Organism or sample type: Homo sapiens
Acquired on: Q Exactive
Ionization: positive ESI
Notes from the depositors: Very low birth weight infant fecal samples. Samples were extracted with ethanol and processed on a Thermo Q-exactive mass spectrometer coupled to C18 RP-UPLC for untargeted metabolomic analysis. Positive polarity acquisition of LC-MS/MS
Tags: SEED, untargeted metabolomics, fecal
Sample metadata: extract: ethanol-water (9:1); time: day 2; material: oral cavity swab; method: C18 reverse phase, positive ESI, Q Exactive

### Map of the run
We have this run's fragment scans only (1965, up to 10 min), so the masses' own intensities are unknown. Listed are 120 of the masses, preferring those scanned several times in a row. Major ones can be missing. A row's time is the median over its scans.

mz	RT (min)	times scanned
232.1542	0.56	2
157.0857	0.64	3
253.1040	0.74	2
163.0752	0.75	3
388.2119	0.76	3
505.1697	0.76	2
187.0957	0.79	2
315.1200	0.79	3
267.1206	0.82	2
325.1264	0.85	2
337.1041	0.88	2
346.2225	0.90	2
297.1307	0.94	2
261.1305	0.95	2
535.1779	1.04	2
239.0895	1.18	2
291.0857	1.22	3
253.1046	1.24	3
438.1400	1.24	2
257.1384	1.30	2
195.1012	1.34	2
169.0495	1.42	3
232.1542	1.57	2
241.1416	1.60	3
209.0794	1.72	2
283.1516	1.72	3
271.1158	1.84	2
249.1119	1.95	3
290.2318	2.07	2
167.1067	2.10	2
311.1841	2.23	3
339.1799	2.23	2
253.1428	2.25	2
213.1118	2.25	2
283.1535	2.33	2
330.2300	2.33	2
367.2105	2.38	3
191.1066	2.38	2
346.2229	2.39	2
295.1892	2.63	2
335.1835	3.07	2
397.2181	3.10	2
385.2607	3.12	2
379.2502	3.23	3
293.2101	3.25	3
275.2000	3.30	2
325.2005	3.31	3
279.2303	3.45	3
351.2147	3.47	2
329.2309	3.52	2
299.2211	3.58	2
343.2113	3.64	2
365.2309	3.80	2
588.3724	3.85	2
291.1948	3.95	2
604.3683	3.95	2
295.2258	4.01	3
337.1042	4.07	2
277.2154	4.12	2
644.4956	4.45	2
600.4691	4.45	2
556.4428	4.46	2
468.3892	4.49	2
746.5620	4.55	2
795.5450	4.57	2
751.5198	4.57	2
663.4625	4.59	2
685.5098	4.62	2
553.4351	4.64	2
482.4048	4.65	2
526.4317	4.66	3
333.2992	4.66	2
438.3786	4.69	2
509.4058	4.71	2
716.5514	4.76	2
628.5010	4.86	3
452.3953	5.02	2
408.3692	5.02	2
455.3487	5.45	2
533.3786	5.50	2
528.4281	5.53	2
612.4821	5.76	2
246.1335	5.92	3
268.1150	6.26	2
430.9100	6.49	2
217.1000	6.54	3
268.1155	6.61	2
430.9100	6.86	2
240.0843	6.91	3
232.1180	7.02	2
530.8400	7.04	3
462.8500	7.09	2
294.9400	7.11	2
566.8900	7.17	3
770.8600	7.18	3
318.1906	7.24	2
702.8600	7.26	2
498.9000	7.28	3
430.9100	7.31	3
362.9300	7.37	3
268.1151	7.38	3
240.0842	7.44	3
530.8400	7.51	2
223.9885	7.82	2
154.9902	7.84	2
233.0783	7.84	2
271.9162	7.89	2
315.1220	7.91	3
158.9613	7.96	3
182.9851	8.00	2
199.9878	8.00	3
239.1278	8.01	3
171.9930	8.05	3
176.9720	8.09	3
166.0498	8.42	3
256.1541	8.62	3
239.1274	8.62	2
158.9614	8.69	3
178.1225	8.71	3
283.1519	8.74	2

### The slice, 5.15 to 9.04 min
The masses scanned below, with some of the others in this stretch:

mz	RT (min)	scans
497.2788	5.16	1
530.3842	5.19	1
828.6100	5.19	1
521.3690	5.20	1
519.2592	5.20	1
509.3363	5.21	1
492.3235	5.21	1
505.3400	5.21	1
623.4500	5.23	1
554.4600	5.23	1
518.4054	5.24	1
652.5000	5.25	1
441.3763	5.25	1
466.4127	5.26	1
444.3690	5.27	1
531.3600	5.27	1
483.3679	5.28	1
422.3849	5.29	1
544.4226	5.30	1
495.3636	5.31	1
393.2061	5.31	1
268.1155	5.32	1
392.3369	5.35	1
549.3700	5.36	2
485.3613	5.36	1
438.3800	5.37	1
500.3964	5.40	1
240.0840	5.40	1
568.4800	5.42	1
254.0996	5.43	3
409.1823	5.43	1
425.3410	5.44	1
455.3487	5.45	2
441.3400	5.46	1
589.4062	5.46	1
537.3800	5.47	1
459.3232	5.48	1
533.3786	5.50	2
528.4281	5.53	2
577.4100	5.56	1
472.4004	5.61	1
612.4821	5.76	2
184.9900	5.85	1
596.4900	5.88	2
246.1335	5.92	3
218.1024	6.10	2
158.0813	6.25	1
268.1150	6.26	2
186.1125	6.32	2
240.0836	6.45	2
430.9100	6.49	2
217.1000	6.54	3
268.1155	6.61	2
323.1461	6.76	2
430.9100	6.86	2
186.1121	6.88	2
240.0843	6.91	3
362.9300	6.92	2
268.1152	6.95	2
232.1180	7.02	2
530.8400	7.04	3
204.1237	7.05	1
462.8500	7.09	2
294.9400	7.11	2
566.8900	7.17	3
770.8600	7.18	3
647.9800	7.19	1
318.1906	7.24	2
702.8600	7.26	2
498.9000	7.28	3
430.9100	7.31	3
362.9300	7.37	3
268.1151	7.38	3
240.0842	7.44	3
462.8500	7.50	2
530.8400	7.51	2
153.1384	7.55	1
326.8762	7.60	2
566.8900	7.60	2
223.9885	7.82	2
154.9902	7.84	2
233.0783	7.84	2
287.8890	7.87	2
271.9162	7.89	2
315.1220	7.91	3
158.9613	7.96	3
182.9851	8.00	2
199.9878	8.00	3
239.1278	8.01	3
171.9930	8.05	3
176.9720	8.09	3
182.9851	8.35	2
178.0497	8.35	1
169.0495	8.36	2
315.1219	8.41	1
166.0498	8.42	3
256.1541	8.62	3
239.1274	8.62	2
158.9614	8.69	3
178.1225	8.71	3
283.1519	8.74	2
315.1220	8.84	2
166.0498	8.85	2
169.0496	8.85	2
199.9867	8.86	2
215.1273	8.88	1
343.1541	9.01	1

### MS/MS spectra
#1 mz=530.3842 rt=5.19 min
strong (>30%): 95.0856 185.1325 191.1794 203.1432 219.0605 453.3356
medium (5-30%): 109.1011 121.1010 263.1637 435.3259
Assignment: C32H52NO5+; most likely C32H48O5 as [M+NH4]+. No structure assigned. This scan alone may not settle the call.

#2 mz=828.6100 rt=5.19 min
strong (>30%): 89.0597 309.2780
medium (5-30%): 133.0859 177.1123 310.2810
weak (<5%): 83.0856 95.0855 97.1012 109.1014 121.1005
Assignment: Tentatively CCCCCCCCC=CCCCCCCCC(=O)OCCOCCOCCOCCOCCOCCOCCOCCOCCOCCOCCOCCO or a related isomer (C42H82O14, [M+NH4]+).

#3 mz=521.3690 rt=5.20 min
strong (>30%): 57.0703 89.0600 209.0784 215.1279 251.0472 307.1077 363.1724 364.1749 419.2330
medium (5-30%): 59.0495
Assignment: By mass alone: 89.0600 C4H9O2+, 59.0495 C3H7O+, 57.0703 C4H9+.

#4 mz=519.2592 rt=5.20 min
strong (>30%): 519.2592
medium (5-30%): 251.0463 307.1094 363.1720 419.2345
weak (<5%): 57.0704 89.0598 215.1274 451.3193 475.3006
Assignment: By mass alone: 89.0598 C4H9O2+, 57.0704 C4H9+.

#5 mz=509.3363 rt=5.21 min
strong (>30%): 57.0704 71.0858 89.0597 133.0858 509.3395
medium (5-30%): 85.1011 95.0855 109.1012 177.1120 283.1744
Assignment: By mass alone: 95.0855 C7H11+, 89.0597 C4H9O2+, 85.1011 C6H13+, 71.0858 C5H11+, 57.0704 C4H9+.

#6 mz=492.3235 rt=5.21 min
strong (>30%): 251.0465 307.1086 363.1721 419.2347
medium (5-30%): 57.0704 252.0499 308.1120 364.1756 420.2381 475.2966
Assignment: Mass differences fit NH3 to 475.2966. Tentatively bis(2,4-ditert-butylphenyl) hydrogen phosphate, CC(C)(C)c1ccc(OP(=O)(O)Oc2ccc(C(C)(C)C)cc2C(C)(C)C)c(C(C)(C)C)c1 (C28H43O4P, [M+NH4]+).
Candidates for C28H43O4P [M+NH4]+, with the chance of each: bis(2,4-ditert-butylphenyl) hydrogen phosphate, CC(C)(C)c1ccc(OP(=O)(O)Oc2ccc(C(C)(C)C)cc2C(C)(C)C)c(C(C)(C)C)c1 (0.64); bis(2,6-ditert-butylphenyl) hydrogen phosphate, CC(C)(C)c1cccc(C(C)(C)C)c1OP(=O)(O)Oc1c(C(C)(C)C)cccc1C(C)(C)C (0.04); bis(3,5-ditert-butylphenyl) hydrogen phosphate, CC(C)(C)c1cc(OP(=O)(O)Oc2cc(C(C)(C)C)cc(C(C)(C)C)c2)cc(C(C)(C)C)c1 (0.03); not listed (0.29)

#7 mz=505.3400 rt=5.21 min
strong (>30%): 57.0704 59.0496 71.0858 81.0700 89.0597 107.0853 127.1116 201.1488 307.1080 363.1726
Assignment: By mass alone: 89.0597 C4H9O2+, 81.0700 C6H9+, 71.0858 C5H11+, 59.0496 C3H7O+, 57.0704 C4H9+.

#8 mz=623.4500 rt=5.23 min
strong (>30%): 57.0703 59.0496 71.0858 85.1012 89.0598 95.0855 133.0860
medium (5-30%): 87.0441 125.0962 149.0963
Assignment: Candidate ion formulas, none certain: C36H63O8+, score 0.52. Top candidate: [M+H]+ of C36H62O8. Assuming C36H63O8+: peaks explained: 71.0858 C5H11+, 57.0703 C4H9+.

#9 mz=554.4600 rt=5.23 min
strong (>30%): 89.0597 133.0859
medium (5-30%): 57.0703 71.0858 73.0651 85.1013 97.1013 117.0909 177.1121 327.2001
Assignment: Peaks explained: 85.1013 C6H13+, 71.0858 C5H11+, 57.0703 C4H9+. Tentatively CCCCCCCCCCCCCCCOCCOCCOCCOCCOCCOCCOCCO or a related isomer (C29H60O8, [M+NH4]+).

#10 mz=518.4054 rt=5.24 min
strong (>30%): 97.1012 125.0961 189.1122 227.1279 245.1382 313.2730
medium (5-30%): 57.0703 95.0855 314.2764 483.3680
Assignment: Mass differences fit H2O + NH3 to 483.3680. Best ion formula, uncertain: C28H56NO7+.

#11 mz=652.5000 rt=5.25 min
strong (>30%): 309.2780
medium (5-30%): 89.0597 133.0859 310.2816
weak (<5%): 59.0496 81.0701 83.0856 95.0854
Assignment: Assigned ions: 309.2780 C20H37O2+, 59.0496 C3H7O+. Tentatively CCCCCCCCC=CCCCCCCCC(=O)OCCOCCOCCOCCOCCOCCOCCOCCO or a related isomer (C34H66O10, [M+NH4]+). Likely class: Fatty Acyls.

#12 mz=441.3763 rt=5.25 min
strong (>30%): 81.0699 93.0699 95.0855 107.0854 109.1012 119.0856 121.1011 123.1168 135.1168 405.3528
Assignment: Fragments: 123.1168 C9H15+, 109.1012 C8H13+, 95.0855 C7H11+. C30H49O2+; most likely C30H48O2 as [M+H]+. No structure assigned.
Candidates for C30H48O2 [M+H]+, with the chance of each: allobetulone, CC1(C)CCC23CCC4(C)C(CCC5C6(C)CCC(=O)C(C)(C)C6CCC54C)C2C1OC3 (0.08); Canophyllal, CC1C(=O)CCC2C1(C)CCC1C2(C)CCC2(C)C3CC(C)(C)CCC3(C=O)CCC12C (0.06); not listed (0.86)

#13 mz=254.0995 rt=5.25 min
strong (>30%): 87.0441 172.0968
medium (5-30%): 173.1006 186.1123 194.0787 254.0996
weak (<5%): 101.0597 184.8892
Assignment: Assigned ions: 186.1123 C9H16NO3+, 172.0968 C8H14NO3+, 87.0441 C4H7O2+. Tentatively 2-[acetyl(2-acetyloxyethyl)amino]ethyl acetate, CC(=O)OCCN(CCOC(C)=O)C(C)=O (C10H17NO5, [M+Na]+).
Candidates for C10H17NO5 [M+Na]+, with the chance of each: 2-[acetyl(2-acetyloxyethyl)amino]ethyl acetate, CC(=O)OCCN(CCOC(C)=O)C(C)=O (0.64); not listed (0.36)

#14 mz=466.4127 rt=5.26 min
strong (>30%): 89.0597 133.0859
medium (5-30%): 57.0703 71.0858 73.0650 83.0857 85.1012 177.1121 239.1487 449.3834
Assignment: Assigned ions: 239.1487 C10H23O6+, 71.0858 C5H11+, 57.0703 C4H9+. Tentatively CCCCCCCCCCCCCCCOCCOCCOCCOCCOCCO or a related isomer (C25H52O6, [M+NH4]+).

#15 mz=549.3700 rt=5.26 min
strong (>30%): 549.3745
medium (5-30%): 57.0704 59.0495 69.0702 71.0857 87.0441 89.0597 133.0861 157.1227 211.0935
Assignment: By mass alone: 89.0597 C4H9O2+, 87.0441 C4H7O2+, 71.0857 C5H11+, 59.0495 C3H7O+, 57.0704 C4H9+.

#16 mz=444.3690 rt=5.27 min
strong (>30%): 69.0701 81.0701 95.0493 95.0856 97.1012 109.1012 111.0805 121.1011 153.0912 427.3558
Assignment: Candidate ion formulas, none certain: C25H50NO5+, score 0.71. Assuming C25H50NO5+: fragment formulas: 109.1012 C8H13+, 95.0856 C7H11+, 95.0493 C6H7O+, 81.0701 C6H9+. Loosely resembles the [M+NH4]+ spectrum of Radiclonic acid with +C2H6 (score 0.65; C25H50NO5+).

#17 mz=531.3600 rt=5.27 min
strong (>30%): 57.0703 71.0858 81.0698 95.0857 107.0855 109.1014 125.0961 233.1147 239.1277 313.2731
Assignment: By mass alone: 109.1014 C8H13+, 95.0857 C7H11+, 81.0698 C6H9+, 71.0858 C5H11+, 57.0703 C4H9+.

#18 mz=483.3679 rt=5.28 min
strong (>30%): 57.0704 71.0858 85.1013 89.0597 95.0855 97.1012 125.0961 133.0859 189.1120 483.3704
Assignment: Best ion formula, uncertain: C28H51O6+. Possibly formed in the source.

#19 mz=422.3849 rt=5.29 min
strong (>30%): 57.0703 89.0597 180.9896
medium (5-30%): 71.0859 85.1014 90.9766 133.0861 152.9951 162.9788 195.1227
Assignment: C23H52NO5+; most likely C23H48O5 as [M+NH4]+. No structure assigned. This scan alone may not settle the call.
Candidates for C23H48O5 [M+NH4]+, with the chance of each: 2-[2-[2-(2-pentadecoxyethoxy)ethoxy]ethoxy]ethanol, CCCCCCCCCCCCCCCOCCOCCOCCOCCO (0.43); not listed (0.57)

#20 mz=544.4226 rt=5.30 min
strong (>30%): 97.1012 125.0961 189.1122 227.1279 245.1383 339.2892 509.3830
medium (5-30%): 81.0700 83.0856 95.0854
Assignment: Assigned ions: 509.3830 C30H53O6+, 339.2892 C21H39O3+, 245.1383 C12H21O5+, 227.1279 C12H19O4+, 189.1122 C9H17O4+, 97.1012 C7H13+. Best ion formula, uncertain: C30H58NO7+.

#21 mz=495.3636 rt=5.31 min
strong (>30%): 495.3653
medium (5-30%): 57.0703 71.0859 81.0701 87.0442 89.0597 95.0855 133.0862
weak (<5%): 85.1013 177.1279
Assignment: Best ion formula, uncertain: C27H52NaO6+.

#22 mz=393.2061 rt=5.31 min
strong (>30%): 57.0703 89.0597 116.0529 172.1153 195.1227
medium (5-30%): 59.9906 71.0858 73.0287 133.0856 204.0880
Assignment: Best ion formula, uncertain: C16H34NaO9+. Another ion of the same compound would help confirm this.

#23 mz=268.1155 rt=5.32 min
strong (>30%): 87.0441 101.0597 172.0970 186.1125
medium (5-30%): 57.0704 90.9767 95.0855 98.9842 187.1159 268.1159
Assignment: C11H19NNaO5+; most likely C11H19NO5 as [M+Na]+. No structure assigned. Another ion of the same compound would help confirm this.

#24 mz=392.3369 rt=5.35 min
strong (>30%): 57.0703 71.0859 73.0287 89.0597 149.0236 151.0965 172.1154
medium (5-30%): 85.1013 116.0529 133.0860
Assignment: C21H46NO5+; most likely C21H42O5 as [M+NH4]+. No structure assigned.
Candidates for C21H42O5 [M+NH4]+, with the chance of each: CCCCCCCCCCCCCCOCCOCCOCCOC=O (in silico) (0.17); not listed (0.83)

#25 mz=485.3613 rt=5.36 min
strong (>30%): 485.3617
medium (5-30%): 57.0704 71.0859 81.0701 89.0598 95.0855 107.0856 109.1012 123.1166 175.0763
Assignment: Fragment formulas: 123.1166 C9H15+, 109.1012 C8H13+, 95.0855 C7H11+, 81.0701 C6H9+, 71.0859 C5H11+, 57.0704 C4H9+. Best ion formula, uncertain: C31H49O4+.

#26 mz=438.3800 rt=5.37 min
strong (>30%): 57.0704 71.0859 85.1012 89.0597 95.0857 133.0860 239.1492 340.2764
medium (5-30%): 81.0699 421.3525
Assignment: Mass differences fit NH3 to 421.3525. C23H52NO6+; most likely C23H48O6 as [M+NH4]+. No structure assigned. This scan alone may not settle the call.

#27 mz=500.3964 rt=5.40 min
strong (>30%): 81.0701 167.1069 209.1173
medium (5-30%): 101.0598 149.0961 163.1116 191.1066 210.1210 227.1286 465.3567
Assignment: C28H54NO6+; most likely C28H50O6 as [M+NH4]+. No structure assigned. This scan alone may not settle the call.

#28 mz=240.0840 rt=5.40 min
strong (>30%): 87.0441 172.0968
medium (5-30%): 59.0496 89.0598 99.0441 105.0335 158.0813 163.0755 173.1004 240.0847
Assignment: C9H15NNaO5+; most likely C9H15NO5 as [M+Na]+. No structure assigned. Another ion of the same compound would help confirm this.

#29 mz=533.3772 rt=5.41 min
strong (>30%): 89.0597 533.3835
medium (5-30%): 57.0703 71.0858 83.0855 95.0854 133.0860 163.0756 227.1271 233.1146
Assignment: C30H54NaO6+; most likely C30H54O6 as [M+Na]+. No structure assigned. This scan alone may not settle the call.

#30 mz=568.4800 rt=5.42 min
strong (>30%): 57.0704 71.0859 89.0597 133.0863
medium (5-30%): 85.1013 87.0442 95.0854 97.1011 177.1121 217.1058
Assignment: Tentatively CCCCCCCCCCCCCCCCOCCOCCOCCOCCOCCOCCOCCO or a related isomer (C30H62O8, [M+NH4]+).

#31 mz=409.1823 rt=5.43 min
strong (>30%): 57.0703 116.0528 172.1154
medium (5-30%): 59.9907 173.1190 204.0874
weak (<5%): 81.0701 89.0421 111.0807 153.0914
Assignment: Best ion formula, uncertain: C19H30NaO8+. This spectrum alone may not be enough to confirm it. Some main peaks are unassigned, so the spectrum may be mixed.

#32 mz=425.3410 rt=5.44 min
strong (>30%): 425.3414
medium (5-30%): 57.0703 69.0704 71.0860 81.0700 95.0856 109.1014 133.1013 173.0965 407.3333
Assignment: Mass differences fit H2O to 407.3333. Fragment formulas: 407.3333 C29H43O+, 109.1014 C8H13+, 95.0856 C7H11+, 81.0700 C6H9+, 71.0860 C5H11+, 57.0703 C4H9+. Best ion formula, uncertain: C29H45O2+.

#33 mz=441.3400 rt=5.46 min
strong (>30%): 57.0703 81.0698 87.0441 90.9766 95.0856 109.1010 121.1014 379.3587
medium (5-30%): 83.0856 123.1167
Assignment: Candidate ion formulas, none certain: C26H49O3S+, score 0.60. Assuming C26H49O3S+: assigned product ions: 109.1010 C8H13+, 57.0703 C4H9+.

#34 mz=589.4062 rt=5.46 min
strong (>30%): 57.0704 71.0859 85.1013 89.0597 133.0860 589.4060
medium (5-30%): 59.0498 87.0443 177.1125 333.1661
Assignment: Elutes with scan 30, and together they fit one molecule, C30H62O8, as [M+NH4]+ there and [M+K]+ here. Without that clue: C33H58NaO7+; most likely C33H58O7 as [M+Na]+. No structure assigned. Another ion of the same compound would help confirm this.

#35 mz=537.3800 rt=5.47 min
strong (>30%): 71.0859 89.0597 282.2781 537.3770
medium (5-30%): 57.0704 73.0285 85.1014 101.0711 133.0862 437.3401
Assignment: Best ion formula, uncertain: C29H54NaO7+.

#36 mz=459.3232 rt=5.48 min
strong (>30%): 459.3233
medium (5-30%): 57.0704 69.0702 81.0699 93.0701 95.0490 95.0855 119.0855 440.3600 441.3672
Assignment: By mass alone: 119.0855 C9H11+, 95.0855 C7H11+, 93.0701 C7H9+, 69.0702 C5H9+, 57.0704 C4H9+.

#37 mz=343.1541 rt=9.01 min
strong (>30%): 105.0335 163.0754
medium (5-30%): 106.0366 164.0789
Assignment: Peaks explained: 163.0754 C10H11O2+, 105.0335 C7H5O+. Tentatively Di(propylene glycol) dibenzoate, CC(COCC(C)OC(=O)c1ccccc1)OC(=O)c1ccccc1 (C20H22O5, [M+H]+). Likely class: Benzene and substituted derivatives.
Candidates for C20H22O5 [M+H]+, with the chance of each: Di(propylene glycol) dibenzoate, CC(COCC(C)OC(=O)c1ccccc1)OC(=O)c1ccccc1 (0.61); 2-(2-benzoyloxypropoxy)propyl benzoate, CC(COC(=O)c1ccccc1)OCC(C)OC(=O)c1ccccc1 (0.11); 3-(3-benzoyloxypropoxy)propyl benzoate, O=C(OCCCOCCCOC(=O)c1ccccc1)c1ccccc1 (0.10); 2-(1-benzoyloxypropan-2-yloxy)propyl benzoate, CC(COC(=O)c1ccccc1)OC(C)COC(=O)c1ccccc1 (0.09); not listed (0.09)

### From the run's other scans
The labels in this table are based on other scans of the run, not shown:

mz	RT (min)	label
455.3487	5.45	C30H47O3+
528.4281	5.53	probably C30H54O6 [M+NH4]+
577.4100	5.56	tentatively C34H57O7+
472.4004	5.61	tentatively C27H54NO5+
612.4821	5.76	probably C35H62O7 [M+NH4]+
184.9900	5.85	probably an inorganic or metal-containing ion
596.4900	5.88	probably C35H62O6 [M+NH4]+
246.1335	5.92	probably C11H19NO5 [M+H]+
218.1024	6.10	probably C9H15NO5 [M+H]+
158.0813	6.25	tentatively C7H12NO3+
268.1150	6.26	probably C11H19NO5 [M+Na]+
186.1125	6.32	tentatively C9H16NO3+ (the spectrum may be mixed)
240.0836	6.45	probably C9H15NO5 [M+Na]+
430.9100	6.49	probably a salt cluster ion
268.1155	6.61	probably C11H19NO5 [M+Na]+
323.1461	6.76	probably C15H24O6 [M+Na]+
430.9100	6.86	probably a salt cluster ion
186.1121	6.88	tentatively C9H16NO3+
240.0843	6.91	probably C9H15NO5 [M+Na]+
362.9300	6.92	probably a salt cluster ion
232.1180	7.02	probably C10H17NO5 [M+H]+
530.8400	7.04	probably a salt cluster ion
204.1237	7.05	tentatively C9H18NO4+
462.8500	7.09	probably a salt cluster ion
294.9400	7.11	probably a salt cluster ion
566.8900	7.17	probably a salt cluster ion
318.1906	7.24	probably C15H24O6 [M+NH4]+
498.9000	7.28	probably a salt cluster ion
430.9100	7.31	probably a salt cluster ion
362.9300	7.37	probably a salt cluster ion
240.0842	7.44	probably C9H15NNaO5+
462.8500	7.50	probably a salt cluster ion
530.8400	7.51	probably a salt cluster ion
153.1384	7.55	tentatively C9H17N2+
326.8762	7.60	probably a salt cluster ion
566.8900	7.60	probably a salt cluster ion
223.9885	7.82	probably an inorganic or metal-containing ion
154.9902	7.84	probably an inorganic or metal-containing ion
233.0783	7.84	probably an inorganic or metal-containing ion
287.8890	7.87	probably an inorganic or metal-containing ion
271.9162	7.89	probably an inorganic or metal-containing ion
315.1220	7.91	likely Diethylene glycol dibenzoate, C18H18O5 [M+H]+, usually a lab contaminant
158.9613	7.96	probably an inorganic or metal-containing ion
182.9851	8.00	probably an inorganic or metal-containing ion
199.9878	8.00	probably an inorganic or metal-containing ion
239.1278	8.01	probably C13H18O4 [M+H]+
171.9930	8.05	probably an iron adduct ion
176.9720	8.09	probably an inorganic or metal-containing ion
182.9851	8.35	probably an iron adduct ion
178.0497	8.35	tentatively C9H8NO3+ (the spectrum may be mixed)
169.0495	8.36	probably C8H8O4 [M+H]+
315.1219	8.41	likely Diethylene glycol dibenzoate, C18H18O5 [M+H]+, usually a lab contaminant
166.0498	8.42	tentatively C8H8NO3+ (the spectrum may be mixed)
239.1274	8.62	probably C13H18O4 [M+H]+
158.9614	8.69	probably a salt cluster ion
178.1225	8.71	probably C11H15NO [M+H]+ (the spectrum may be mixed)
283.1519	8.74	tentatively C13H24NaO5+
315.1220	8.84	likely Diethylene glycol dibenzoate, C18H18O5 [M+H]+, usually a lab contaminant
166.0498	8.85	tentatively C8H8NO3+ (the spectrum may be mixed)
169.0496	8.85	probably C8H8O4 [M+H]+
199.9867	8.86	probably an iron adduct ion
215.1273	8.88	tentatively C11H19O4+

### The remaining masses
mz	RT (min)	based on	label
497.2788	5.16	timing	probably [M+Na]+ of the molecule that gives 492.3235 (C28H43O4P), usually a lab contaminant
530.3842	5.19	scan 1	probably C32H48O5 [M+NH4]+
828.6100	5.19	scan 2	tentatively CCCCCCCCC=CCCCCCCCC(=O)OCCOCCOCCOCCOCCOCCOCCOCCOCCOCCOCCOCCO or an isomer, C42H82O14 [M+NH4]+, usually a lab contaminant
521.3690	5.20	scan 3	not assigned
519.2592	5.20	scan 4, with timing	probably [M+2Na-H]+ of the molecule that gives 492.3235 (C28H43O4P), usually a lab contaminant
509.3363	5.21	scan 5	not assigned
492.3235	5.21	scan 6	tentatively bis(2,4-ditert-butylphenyl) hydrogen phosphate, C28H43O4P [M+NH4]+, usually a lab contaminant
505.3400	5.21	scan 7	not assigned
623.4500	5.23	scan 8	not assigned
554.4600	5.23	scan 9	tentatively CCCCCCCCCCCCCCCOCCOCCOCCOCCOCCOCCOCCO or an isomer, C29H60O8 [M+NH4]+, usually a lab contaminant
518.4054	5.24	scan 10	tentatively C28H56NO7+
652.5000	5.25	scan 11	tentatively CCCCCCCCC=CCCCCCCCC(=O)OCCOCCOCCOCCOCCOCCOCCOCCO or an isomer, C34H66O10 [M+NH4]+, usually a lab contaminant
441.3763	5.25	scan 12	probably C30H48O2 [M+H]+
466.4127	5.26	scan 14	tentatively CCCCCCCCCCCCCCCOCCOCCOCCOCCOCCO or an isomer, C25H52O6 [M+NH4]+, usually a lab contaminant
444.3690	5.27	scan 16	not assigned
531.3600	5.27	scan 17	not assigned
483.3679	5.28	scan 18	tentatively C28H51O6+
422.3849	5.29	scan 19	probably C23H48O5 [M+NH4]+
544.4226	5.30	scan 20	tentatively C30H58NO7+
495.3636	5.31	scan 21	tentatively C27H52NaO6+
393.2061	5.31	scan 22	tentatively C16H34NaO9+
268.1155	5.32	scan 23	probably C11H19NO5 [M+Na]+
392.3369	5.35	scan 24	probably C21H42O5 [M+NH4]+
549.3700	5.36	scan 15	not assigned
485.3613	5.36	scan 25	tentatively C31H49O4+
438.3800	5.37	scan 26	probably C23H48O6 [M+NH4]+
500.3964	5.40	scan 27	probably C28H50O6 [M+NH4]+
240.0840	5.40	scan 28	probably C9H15NO5 [M+Na]+
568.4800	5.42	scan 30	tentatively CCCCCCCCCCCCCCCCOCCOCCOCCOCCOCCOCCOCCO or an isomer, C30H62O8 [M+NH4]+, usually a lab contaminant
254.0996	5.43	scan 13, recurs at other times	tentatively 2-[acetyl(2-acetyloxyethyl)amino]ethyl acetate, C10H17NO5 [M+Na]+, usually a lab contaminant (perhaps background, or a peak's tail)
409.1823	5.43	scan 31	tentatively C19H30NaO8+ (the spectrum may be mixed)
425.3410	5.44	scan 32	tentatively C29H45O2+
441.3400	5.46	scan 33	not assigned
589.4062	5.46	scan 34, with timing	probably C33H58O7 [M+Na]+, though it may just be [M+K]+ of the molecule that gives 568.4800 (tentatively CCCCCCCCCCCCCCCCOCCOCCOCCOCCOCCOCCOCCO or an isomer), usually a lab contaminant
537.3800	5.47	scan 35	tentatively C29H54NaO7+
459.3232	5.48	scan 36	not assigned
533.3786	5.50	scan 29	probably C30H54O6 [M+Na]+
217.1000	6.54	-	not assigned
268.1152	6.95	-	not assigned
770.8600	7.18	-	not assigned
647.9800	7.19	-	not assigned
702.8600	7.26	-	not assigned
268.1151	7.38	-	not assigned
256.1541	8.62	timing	probably [M+NH4]+ of the molecule that gives 239.1274 (C13H18O4)
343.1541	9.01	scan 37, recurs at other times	tentatively Di(propylene glycol) dibenzoate, C20H22O5 [M+H]+, usually a lab contaminant (perhaps background, or a peak's tail)

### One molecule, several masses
- At 5.21 min, 3 masses probably come from one molecule, tentatively bis(2,4-ditert-butylphenyl) hydrogen phosphate (C28H43O4P), usually a lab contaminant: 492.3235 [M+NH4]+, 497.2788 [M+Na]+ and 519.2592 [M+2Na-H]+.
- At 8.62 min, 2 masses probably come from one molecule, C13H18O4: 239.1274 [M+H]+ and 256.1541 [M+NH4]+.